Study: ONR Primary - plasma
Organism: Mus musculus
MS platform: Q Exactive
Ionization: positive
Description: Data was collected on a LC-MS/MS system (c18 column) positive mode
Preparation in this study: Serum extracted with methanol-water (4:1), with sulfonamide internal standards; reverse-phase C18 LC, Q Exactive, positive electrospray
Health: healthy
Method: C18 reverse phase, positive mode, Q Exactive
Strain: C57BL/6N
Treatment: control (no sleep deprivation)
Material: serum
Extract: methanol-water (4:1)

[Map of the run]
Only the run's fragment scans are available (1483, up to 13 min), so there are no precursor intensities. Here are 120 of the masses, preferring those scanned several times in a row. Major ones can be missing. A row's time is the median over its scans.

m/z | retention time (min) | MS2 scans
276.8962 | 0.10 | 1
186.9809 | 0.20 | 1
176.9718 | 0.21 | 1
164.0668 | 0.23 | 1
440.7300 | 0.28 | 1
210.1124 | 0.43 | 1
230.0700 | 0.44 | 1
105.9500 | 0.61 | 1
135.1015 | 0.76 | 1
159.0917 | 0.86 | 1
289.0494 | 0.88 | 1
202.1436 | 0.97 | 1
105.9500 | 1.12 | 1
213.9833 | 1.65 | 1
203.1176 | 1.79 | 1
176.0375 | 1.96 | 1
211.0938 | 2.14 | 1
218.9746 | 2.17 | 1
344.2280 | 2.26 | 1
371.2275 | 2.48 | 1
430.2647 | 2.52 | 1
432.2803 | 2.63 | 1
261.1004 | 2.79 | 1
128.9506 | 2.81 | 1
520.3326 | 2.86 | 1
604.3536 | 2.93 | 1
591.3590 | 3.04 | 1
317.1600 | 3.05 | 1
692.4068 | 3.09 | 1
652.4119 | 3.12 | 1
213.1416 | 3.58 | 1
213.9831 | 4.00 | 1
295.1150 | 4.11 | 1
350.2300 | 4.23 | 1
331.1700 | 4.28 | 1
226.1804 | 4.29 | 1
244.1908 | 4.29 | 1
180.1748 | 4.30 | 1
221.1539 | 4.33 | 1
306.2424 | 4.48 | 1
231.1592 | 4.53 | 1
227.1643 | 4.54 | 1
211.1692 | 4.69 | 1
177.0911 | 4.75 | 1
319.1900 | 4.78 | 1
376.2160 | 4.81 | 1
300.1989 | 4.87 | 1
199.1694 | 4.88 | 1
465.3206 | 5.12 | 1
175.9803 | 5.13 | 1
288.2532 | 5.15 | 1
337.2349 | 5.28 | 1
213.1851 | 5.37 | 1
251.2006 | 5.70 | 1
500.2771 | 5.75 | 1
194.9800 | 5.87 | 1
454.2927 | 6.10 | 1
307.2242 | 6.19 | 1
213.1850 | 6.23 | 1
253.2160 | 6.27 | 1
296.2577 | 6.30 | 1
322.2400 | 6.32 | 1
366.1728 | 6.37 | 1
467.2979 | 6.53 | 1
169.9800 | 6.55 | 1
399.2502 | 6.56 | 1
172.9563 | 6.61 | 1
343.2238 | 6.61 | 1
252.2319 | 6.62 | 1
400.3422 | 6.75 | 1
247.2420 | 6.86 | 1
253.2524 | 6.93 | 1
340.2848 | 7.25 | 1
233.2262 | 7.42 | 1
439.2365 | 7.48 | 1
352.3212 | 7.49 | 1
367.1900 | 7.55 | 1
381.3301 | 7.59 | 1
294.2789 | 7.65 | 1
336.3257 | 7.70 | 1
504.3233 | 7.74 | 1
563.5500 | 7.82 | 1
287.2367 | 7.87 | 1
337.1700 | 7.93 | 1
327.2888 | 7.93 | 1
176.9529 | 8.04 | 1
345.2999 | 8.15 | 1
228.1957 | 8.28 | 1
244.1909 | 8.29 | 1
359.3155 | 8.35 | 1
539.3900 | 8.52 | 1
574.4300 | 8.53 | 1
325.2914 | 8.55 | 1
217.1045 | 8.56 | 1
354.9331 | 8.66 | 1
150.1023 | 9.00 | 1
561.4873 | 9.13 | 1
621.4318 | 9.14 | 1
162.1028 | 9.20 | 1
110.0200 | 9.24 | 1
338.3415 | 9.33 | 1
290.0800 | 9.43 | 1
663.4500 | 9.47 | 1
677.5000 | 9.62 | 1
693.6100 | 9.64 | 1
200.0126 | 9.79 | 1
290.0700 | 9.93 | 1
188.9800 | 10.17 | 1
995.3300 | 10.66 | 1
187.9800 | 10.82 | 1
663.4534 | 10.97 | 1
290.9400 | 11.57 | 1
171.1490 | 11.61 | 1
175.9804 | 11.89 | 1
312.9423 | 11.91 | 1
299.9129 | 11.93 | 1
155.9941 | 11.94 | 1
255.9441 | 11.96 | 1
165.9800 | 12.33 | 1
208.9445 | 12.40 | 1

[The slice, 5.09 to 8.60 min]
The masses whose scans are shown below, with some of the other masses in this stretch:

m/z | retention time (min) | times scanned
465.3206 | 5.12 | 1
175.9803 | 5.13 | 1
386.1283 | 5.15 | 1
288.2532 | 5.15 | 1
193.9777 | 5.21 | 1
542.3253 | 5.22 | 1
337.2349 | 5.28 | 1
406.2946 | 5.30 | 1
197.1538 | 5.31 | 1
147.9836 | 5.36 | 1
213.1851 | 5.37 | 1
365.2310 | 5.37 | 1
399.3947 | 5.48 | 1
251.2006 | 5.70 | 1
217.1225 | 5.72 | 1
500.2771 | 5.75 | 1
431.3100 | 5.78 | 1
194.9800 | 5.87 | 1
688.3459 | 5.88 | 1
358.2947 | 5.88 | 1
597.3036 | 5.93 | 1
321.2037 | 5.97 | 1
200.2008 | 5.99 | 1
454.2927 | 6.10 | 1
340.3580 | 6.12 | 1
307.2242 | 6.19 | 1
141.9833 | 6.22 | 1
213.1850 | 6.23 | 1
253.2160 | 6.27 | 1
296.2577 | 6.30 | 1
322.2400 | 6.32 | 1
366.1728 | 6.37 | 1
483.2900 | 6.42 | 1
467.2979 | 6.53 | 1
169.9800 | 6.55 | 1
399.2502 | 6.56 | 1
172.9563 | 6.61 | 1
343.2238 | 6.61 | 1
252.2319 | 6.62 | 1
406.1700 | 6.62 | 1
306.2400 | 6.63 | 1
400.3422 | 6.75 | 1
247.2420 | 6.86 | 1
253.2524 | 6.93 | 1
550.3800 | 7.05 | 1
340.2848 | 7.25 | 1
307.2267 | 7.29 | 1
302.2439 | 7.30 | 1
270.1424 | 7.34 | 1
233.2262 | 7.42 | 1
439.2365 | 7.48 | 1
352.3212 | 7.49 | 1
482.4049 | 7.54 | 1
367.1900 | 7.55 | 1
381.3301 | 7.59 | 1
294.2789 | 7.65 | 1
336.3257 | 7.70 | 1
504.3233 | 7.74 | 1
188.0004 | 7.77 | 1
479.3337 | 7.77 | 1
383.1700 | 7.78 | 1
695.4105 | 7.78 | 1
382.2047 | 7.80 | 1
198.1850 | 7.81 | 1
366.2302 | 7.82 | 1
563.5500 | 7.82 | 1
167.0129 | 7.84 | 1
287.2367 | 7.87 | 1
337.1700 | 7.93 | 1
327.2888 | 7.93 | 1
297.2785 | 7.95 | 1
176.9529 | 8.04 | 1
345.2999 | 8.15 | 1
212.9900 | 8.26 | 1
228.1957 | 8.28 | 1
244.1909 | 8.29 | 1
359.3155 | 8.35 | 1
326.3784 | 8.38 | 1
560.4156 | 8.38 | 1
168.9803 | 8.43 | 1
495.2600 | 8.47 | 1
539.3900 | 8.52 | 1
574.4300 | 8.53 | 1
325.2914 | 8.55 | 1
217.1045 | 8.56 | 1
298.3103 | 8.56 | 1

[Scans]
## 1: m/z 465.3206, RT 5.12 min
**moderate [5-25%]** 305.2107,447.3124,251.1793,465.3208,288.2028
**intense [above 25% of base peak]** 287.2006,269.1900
Ion formula C27H45O6+; adduct and structure open. (p = 1.00). Class: Steroids and steroid derivatives.
Annotated peaks:
251.1793: C19H23+
287.2006: C19H27O2+
305.2107: C19H29O3+
447.3124: C27H43O5+ loss of H2O
465.3208: precursor

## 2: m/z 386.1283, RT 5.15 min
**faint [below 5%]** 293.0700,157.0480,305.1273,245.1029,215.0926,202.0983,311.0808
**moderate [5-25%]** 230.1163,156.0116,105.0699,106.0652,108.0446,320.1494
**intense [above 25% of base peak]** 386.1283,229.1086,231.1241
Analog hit: Sulfapyrazole | Cc1cc(NS(=O)(=O)c2ccc(N)cc2)n(-c2ccccc2)n1 | [M+H]+ | delta +57.0215 | +C2H3NO. Ion C18H20N5O3S+, neutral C18H19N5O3S. The link is tentative.
Annotated peaks:
106.0652: C7H8N+
108.0446: C6H6NO+
156.0116: C6H6NO2S+
202.0983: C11H12N3O+
215.0926: C11H11N4O+
229.1086: C12H13N4O+
230.1163: C12H14N4O+•
231.1241: C12H15N4O+
293.0700: C12H13N4O3S+ loss of C6H7N
386.1283: precursor

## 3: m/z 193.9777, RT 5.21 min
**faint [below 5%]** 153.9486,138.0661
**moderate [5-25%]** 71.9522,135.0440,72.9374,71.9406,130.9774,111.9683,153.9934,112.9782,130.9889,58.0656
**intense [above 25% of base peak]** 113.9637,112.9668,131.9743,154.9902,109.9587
Likely inorganic or metal-containing ion. (p = 0.80)

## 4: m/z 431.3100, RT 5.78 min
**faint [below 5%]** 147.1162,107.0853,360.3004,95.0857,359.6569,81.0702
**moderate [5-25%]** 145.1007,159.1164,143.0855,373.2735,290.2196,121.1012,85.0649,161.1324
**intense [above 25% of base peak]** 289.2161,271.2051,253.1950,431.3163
By mass alone: 161.1324 C12H17+, 159.1164 C12H15+, 145.1007 C11H13+, 143.0855 C11H11+, 121.1012 C9H13+, 85.0649 C5H9O+. Formula candidates: C22H43N2O6+, score 0.17.

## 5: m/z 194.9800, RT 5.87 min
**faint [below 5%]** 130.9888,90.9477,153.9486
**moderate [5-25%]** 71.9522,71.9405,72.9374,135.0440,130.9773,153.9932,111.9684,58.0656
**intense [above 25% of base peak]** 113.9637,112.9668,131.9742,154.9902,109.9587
Likely inorganic or metal-containing ion. (p = 0.80)

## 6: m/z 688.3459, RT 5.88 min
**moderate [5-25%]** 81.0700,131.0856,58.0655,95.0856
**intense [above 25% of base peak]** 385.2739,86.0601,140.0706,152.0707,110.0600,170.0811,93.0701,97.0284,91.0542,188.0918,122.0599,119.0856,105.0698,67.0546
[M+H]+ of C33H54NO12P; a weak lead is CCC=CCC=CCC=CCC=CCC=CCC=CCCC(=O)OC(CO)COP(=O)(O)OCCNCC1(O)OCC(O)C(O)C1O or something close to it. (p = 0.51).
Annotated peaks:
58.0655: C3H8N+
67.0546: C5H7+
81.0700: C6H9+
86.0601: C4H8NO+
91.0542: C7H7+
93.0701: C7H9+
95.0856: C7H11+
97.0284: C5H5O2+
105.0698: C8H9+
110.0600: C6H8NO+
119.0856: C9H11+
122.0599: C7H8NO+
131.0856: C10H11+
140.0706: C7H10NO2+
152.0707: C8H10NO2+
170.0811: C8H12NO3+
188.0918: C8H14NO4+
385.2739: C25H37O3+

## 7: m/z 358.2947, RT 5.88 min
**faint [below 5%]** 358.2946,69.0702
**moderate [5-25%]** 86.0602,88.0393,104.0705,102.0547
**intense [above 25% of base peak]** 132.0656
Best ion formula, uncertain: C20H40NO4+. A better scan would help confirm this. (p = 0.74).
Annotated peaks:
69.0702: C5H9+
86.0602: C4H8NO+
88.0393: C3H6NO2+
102.0547: C4H8NO2+
104.0705: C4H10NO2+
132.0656: C5H10NO3+
358.2946: precursor

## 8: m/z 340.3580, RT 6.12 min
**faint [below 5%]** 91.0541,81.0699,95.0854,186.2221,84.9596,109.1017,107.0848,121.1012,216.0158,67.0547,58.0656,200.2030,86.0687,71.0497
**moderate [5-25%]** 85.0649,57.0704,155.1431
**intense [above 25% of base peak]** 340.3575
Likely formula C22H46NO ([M]+, ion C22H46NO+). (p = 0.85).
Annotated peaks:
57.0704: C4H9+
58.0656: C3H8N+
67.0547: C5H7+
71.0497: C4H7O+
81.0699: C6H9+
85.0649: C5H9O+
95.0854: C7H11+
107.0848: C8H11+
109.1017: C8H13+
121.1012: C9H13+
155.1431: C10H19O+
186.2221: C12H28N+
340.3575: precursor

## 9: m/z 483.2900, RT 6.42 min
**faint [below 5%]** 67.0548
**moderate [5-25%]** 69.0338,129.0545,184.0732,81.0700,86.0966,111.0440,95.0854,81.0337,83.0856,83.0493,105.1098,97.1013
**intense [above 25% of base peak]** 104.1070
By mass alone: 129.0545 C6H9O3+, 111.0440 C6H7O2+, 104.1070 C5H14NO+, 97.1013 C7H13+, 95.0854 C7H11+, 86.0966 C5H12N+, 83.0856 C6H11+, 83.0493 C5H7O+, 81.0700 C6H9+, 81.0337 C5H5O+, 69.0338 C4H5O+. Commonly read as 104.1070 (choline), though other structures fit. Formula candidates: C21H43N2O10+, score 0.08.

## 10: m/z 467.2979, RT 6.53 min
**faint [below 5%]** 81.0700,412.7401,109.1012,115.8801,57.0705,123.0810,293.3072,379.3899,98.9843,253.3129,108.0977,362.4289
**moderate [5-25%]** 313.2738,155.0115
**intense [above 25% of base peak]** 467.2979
Best ion formula, uncertain: C24H44NaO7+. Another ion of the same compound would help confirm this. (p = 0.88).
Annotated peaks:
57.0705: C4H9+
81.0700: C6H9+
109.1012: C8H13+
123.0810: C8H11O+
313.2738: C19H37O3+
467.2979: precursor

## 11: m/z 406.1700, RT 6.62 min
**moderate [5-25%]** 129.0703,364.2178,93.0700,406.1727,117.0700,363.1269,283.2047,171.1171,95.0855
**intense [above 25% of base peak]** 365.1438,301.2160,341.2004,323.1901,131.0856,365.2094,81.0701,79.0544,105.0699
By mass alone: 171.1171 C13H15+, 131.0856 C10H11+, 129.0703 C10H9+, 117.0700 C9H9+, 105.0699 C8H9+, 95.0855 C7H11+, 93.0700 C7H9+, 81.0701 C6H9+, 79.0544 C6H7+.

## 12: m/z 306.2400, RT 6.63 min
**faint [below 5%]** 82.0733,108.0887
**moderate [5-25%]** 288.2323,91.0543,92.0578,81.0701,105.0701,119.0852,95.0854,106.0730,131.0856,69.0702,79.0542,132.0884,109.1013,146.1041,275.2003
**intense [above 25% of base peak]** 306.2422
Best ion formula, uncertain: C17H33NNaO2+. Another ion of the same compound would help confirm this. (p = 0.84).
Annotated peaks:
69.0702: C5H9+
79.0542: C6H7+
81.0701: C6H9+
91.0543: C7H7+
95.0854: C7H11+
105.0701: C8H9+
109.1013: C8H13+
119.0852: C9H11+
131.0856: C10H11+
306.2422: precursor

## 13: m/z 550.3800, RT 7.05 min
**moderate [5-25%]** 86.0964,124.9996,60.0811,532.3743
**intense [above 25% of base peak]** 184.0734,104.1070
By mass alone: 104.1070 C5H14NO+, 86.0964 C5H12N+, 60.0811 C3H10N+. Commonly read as 104.1070 (choline), though other structures fit.

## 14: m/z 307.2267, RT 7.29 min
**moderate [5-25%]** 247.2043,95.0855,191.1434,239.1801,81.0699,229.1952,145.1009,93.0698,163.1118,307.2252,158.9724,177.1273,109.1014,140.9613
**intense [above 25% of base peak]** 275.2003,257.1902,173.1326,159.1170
Ion formula C19H31O3+; adduct and structure open. (p = 1.00).
Annotated peaks:
81.0699: C6H9+
93.0698: C7H9+
95.0855: C7H11+
109.1014: C8H13+
145.1009: C11H13+
159.1170: C12H15+
163.1118: C11H15O+
173.1326: C13H17+
177.1273: C12H17O+
191.1434: C13H19O+
229.1952: C17H25+ loss of C2H6O3
239.1801: C18H23+
257.1902: C18H25O+
275.2003: C18H27O2+ loss of CH4O
307.2252: precursor
Ranked candidates for C19H30O3 [M+H]+:
CCC=CCC1=C(CCCCCCCC(=O)OC)CCC1=O (in silico) (8%)
CCCCC=CC1=C(CCCCCCC(=O)OC)C(=O)CC1 (5%)
CCCC=CC1=C(CCCCCCCC(=O)OC)C(=O)CC1 (5%)
none of these (82%)

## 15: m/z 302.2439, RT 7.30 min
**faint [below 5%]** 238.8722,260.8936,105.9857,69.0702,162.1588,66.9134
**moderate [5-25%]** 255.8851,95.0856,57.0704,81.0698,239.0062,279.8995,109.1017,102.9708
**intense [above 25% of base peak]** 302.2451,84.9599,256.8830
Best ion formula, uncertain: C18H33NNaO+. Another ion of the same compound would help confirm this.

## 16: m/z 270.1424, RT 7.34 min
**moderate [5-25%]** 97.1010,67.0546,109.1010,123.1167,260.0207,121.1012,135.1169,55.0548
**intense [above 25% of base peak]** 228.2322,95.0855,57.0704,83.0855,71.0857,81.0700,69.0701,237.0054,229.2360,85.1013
By mass alone: 85.1013 C6H13+, 83.0855 C6H11+, 81.0700 C6H9+, 71.0857 C5H11+, 69.0701 C5H9+, 67.0546 C5H7+, 57.0704 C4H9+, 55.0548 C4H7+.

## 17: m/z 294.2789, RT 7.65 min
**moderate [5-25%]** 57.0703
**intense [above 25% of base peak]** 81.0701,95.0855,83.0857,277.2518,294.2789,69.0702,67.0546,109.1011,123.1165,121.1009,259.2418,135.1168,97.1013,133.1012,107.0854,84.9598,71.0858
Best ion formula, uncertain: C19H36NO+. Another ion of the same compound would help confirm this. (p = 0.85).
Annotated peaks:
57.0703: C4H9+
67.0546: C5H7+
69.0702: C5H9+
71.0858: C5H11+
81.0701: C6H9+
83.0857: C6H11+
95.0855: C7H11+
97.1013: C7H13+
107.0854: C8H11+
109.1011: C8H13+
121.1009: C9H13+
123.1165: C9H15+
133.1012: C10H13+
135.1168: C10H15+
259.2418: C19H31+ loss of H2O + NH3
277.2518: C19H33O+ loss of NH3
294.2789: precursor

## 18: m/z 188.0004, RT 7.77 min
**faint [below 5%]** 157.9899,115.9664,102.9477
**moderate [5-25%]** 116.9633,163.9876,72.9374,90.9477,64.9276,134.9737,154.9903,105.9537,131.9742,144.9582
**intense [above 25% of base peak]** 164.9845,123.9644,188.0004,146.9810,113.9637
Likely inorganic or metal-containing ion. (p = 0.80)

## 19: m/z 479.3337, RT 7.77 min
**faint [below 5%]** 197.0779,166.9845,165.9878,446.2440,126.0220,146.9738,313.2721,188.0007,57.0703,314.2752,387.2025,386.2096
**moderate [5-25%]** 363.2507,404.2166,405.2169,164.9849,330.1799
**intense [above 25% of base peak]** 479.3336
Best ion formula, uncertain: C26H48NaO6+. A better scan would help confirm this.

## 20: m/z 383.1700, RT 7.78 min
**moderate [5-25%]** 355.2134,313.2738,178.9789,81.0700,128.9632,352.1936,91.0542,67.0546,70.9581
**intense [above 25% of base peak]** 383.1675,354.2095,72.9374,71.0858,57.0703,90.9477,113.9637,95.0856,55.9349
Likely iron adduct ion: FeC13H33N3O6+. A better scan would help confirm this. (p = 0.81)

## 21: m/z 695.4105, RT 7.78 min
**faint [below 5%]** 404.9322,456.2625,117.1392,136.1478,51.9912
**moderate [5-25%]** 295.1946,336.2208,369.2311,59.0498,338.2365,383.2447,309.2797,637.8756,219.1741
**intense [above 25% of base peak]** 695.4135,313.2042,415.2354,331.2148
Best ion formula, uncertain: C39H60NaO9+. Another ion of the same compound would help confirm this.

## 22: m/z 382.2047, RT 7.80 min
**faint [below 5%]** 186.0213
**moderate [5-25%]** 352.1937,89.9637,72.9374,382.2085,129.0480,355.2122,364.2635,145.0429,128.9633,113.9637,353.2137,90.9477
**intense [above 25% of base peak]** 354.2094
Precursor loses CO to 354.2094, CH2O to 352.1937.

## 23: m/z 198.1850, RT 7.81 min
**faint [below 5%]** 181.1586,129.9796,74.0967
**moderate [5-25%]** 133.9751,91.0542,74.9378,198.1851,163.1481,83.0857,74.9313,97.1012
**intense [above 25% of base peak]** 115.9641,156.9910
Ion formula C12H24NO+; adduct and structure open. A better scan would help confirm this. Some main peaks are unassigned, so the spectrum may be mixed.

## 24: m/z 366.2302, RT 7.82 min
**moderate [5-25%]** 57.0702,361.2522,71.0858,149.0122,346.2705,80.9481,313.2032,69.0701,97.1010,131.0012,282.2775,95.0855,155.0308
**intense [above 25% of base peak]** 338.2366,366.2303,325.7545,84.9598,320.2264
Precursor loses CO to 338.2366. By mass alone: 97.1010 C7H13+, 95.0855 C7H11+, 71.0858 C5H11+, 69.0701 C5H9+, 57.0702 C4H9+.

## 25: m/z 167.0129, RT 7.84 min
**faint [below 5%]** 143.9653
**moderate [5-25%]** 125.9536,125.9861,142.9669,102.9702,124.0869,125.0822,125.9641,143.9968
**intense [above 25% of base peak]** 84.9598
Likely inorganic or metal-containing ion. (p = 0.80)

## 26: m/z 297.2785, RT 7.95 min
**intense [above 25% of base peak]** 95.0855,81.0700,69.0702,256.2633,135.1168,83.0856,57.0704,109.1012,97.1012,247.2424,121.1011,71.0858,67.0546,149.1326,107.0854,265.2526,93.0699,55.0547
Ion formula C19H37O2+; adduct and structure open. (p = 1.00). Class: Fatty Acyls.
Annotated peaks:
55.0547: C4H7+
57.0704: C4H9+
67.0546: C5H7+
69.0702: C5H9+
71.0858: C5H11+
81.0700: C6H9+
83.0856: C6H11+
93.0699: C7H9+
95.0855: C7H11+
97.1012: C7H13+
107.0854: C8H11+
109.1012: C8H13+
121.1011: C9H13+
135.1168: C10H15+
149.1326: C11H17+
247.2424: C18H31+
265.2526: C18H33O+ loss of CH4O

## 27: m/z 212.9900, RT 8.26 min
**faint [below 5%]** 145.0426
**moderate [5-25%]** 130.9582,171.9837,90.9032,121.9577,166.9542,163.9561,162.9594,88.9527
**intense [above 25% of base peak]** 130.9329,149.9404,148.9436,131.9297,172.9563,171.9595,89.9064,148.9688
Likely inorganic or metal-containing ion. (p = 0.80)

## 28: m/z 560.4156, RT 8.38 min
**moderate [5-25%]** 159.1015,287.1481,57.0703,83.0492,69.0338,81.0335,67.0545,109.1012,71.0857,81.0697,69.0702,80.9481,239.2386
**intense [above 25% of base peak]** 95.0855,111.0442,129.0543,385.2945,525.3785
Likely formula C30H54O8 ([M+NH4]+, ion C30H58NO8+). (p = 0.99).
Annotated peaks:
57.0703: C4H9+
67.0545: C5H7+
69.0338: C4H5O+
69.0702: C5H9+
71.0857: C5H11+
81.0335: C5H5O+
81.0697: C6H9+
83.0492: C5H7O+
95.0855: C7H11+
109.1012: C8H13+
111.0442: C6H7O2+
129.0543: C6H9O3+
159.1015: C8H15O3+
287.1481: C14H23O6+
385.2945: C22H41O5+
525.3785: C30H53O7+ loss of H2O + NH3

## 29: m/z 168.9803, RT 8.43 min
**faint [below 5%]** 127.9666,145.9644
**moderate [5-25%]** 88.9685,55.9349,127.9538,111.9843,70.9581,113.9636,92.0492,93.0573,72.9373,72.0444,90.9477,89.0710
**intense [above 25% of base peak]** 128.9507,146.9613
Likely inorganic or metal-containing ion. (p = 0.80)

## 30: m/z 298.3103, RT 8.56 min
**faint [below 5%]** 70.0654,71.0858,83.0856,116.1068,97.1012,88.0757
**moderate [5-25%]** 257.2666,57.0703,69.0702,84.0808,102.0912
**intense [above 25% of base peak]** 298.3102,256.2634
Likely formula C19H39NO ([M+H]+, ion C19H40NO+). (p = 0.92). Class: Fatty Acyls.
Annotated peaks:
57.0703: C4H9+
69.0702: C5H9+
70.0654: C4H8N+
71.0858: C5H11+
83.0856: C6H11+
84.0808: C5H10N+
88.0757: C4H10NO+
97.1012: C7H13+
102.0912: C5H12NO+
116.1068: C6H14NO+
256.2634: C16H34NO+ loss of C3H6
298.3102: precursor

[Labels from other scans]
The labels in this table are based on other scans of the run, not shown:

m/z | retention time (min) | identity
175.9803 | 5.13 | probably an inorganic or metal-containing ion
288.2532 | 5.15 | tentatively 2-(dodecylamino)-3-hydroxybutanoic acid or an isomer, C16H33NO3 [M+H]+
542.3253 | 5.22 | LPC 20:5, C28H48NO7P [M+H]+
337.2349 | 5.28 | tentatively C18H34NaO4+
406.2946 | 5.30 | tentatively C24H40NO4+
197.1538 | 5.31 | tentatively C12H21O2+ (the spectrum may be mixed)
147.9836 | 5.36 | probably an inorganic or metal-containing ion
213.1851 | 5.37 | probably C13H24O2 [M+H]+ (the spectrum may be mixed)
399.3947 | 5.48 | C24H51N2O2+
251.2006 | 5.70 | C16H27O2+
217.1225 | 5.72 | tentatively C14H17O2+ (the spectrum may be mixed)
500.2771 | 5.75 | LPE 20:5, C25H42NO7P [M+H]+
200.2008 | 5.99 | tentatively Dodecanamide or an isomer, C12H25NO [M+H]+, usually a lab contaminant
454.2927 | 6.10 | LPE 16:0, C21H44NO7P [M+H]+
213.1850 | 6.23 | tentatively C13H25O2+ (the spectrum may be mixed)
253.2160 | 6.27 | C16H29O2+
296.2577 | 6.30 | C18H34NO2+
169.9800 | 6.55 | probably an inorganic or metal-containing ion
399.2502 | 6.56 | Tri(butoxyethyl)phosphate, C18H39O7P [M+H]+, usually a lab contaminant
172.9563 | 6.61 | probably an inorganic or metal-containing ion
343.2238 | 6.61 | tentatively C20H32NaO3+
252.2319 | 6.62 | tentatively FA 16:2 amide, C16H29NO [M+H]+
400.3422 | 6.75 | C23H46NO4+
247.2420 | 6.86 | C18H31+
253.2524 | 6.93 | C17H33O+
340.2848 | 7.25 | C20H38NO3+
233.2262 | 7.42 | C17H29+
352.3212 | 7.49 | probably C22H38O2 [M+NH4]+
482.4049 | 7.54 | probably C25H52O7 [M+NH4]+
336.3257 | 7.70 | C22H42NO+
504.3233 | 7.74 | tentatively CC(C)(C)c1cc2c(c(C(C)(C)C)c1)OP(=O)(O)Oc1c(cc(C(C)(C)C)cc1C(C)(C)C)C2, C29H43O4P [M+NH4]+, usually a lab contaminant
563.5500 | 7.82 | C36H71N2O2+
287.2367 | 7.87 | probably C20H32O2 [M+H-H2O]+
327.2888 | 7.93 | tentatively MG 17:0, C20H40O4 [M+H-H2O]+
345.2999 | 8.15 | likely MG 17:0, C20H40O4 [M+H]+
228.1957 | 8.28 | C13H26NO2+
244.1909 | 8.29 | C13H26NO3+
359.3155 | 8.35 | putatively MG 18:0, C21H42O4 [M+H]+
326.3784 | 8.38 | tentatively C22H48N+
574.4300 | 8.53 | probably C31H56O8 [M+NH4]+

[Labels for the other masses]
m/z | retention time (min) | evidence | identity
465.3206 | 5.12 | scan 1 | C27H45O6+
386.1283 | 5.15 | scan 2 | probably C18H19N5O3S [M+H]+
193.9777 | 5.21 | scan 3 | probably an inorganic or metal-containing ion
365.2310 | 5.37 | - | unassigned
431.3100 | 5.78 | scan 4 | unassigned
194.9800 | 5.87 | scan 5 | probably an inorganic or metal-containing ion
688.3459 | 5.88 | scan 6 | tentatively CCC=CCC=CCC=CCC=CCC=CCC=CCCC(=O)OC(CO)COP(=O)(O)OCCNCC1(O)OCC(O)C(O)C1O or an isomer, C33H54NO12P [M+H]+
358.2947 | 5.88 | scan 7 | tentatively C20H40NO4+
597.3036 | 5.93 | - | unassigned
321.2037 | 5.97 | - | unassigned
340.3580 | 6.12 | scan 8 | probably C22H46NO [M]+
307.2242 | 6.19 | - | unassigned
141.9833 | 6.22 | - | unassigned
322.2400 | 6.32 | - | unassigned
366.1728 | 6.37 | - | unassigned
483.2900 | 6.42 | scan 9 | unassigned
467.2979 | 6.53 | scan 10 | tentatively C24H44NaO7+
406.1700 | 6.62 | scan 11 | unassigned
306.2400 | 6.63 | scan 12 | tentatively C17H33NNaO2+
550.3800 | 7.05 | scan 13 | unassigned
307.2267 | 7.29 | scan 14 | C19H31O3+
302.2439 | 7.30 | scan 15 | tentatively C18H33NNaO+
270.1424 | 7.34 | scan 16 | unassigned
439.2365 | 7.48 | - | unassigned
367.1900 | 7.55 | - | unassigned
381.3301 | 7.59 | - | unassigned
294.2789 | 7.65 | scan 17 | tentatively C19H36NO+
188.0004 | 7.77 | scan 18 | probably an inorganic or metal-containing ion
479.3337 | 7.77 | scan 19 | tentatively C26H48NaO6+
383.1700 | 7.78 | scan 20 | probably an iron adduct ion
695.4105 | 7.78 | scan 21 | tentatively C39H60NaO9+
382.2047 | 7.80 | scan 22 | unassigned
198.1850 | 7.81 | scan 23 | probably C12H24NO+ (the spectrum may be mixed)
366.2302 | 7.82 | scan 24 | unassigned
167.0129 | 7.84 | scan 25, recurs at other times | probably an inorganic or metal-containing ion (perhaps background, or a peak's tail)
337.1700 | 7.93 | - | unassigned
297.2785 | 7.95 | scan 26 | C19H37O2+
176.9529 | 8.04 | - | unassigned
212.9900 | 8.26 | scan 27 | probably an inorganic or metal-containing ion
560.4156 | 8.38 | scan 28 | probably C30H54O8 [M+NH4]+
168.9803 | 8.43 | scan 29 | probably an inorganic or metal-containing ion
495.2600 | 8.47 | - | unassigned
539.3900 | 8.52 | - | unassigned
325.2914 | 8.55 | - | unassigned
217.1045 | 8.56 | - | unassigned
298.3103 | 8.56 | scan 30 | probably C19H39NO [M+H]+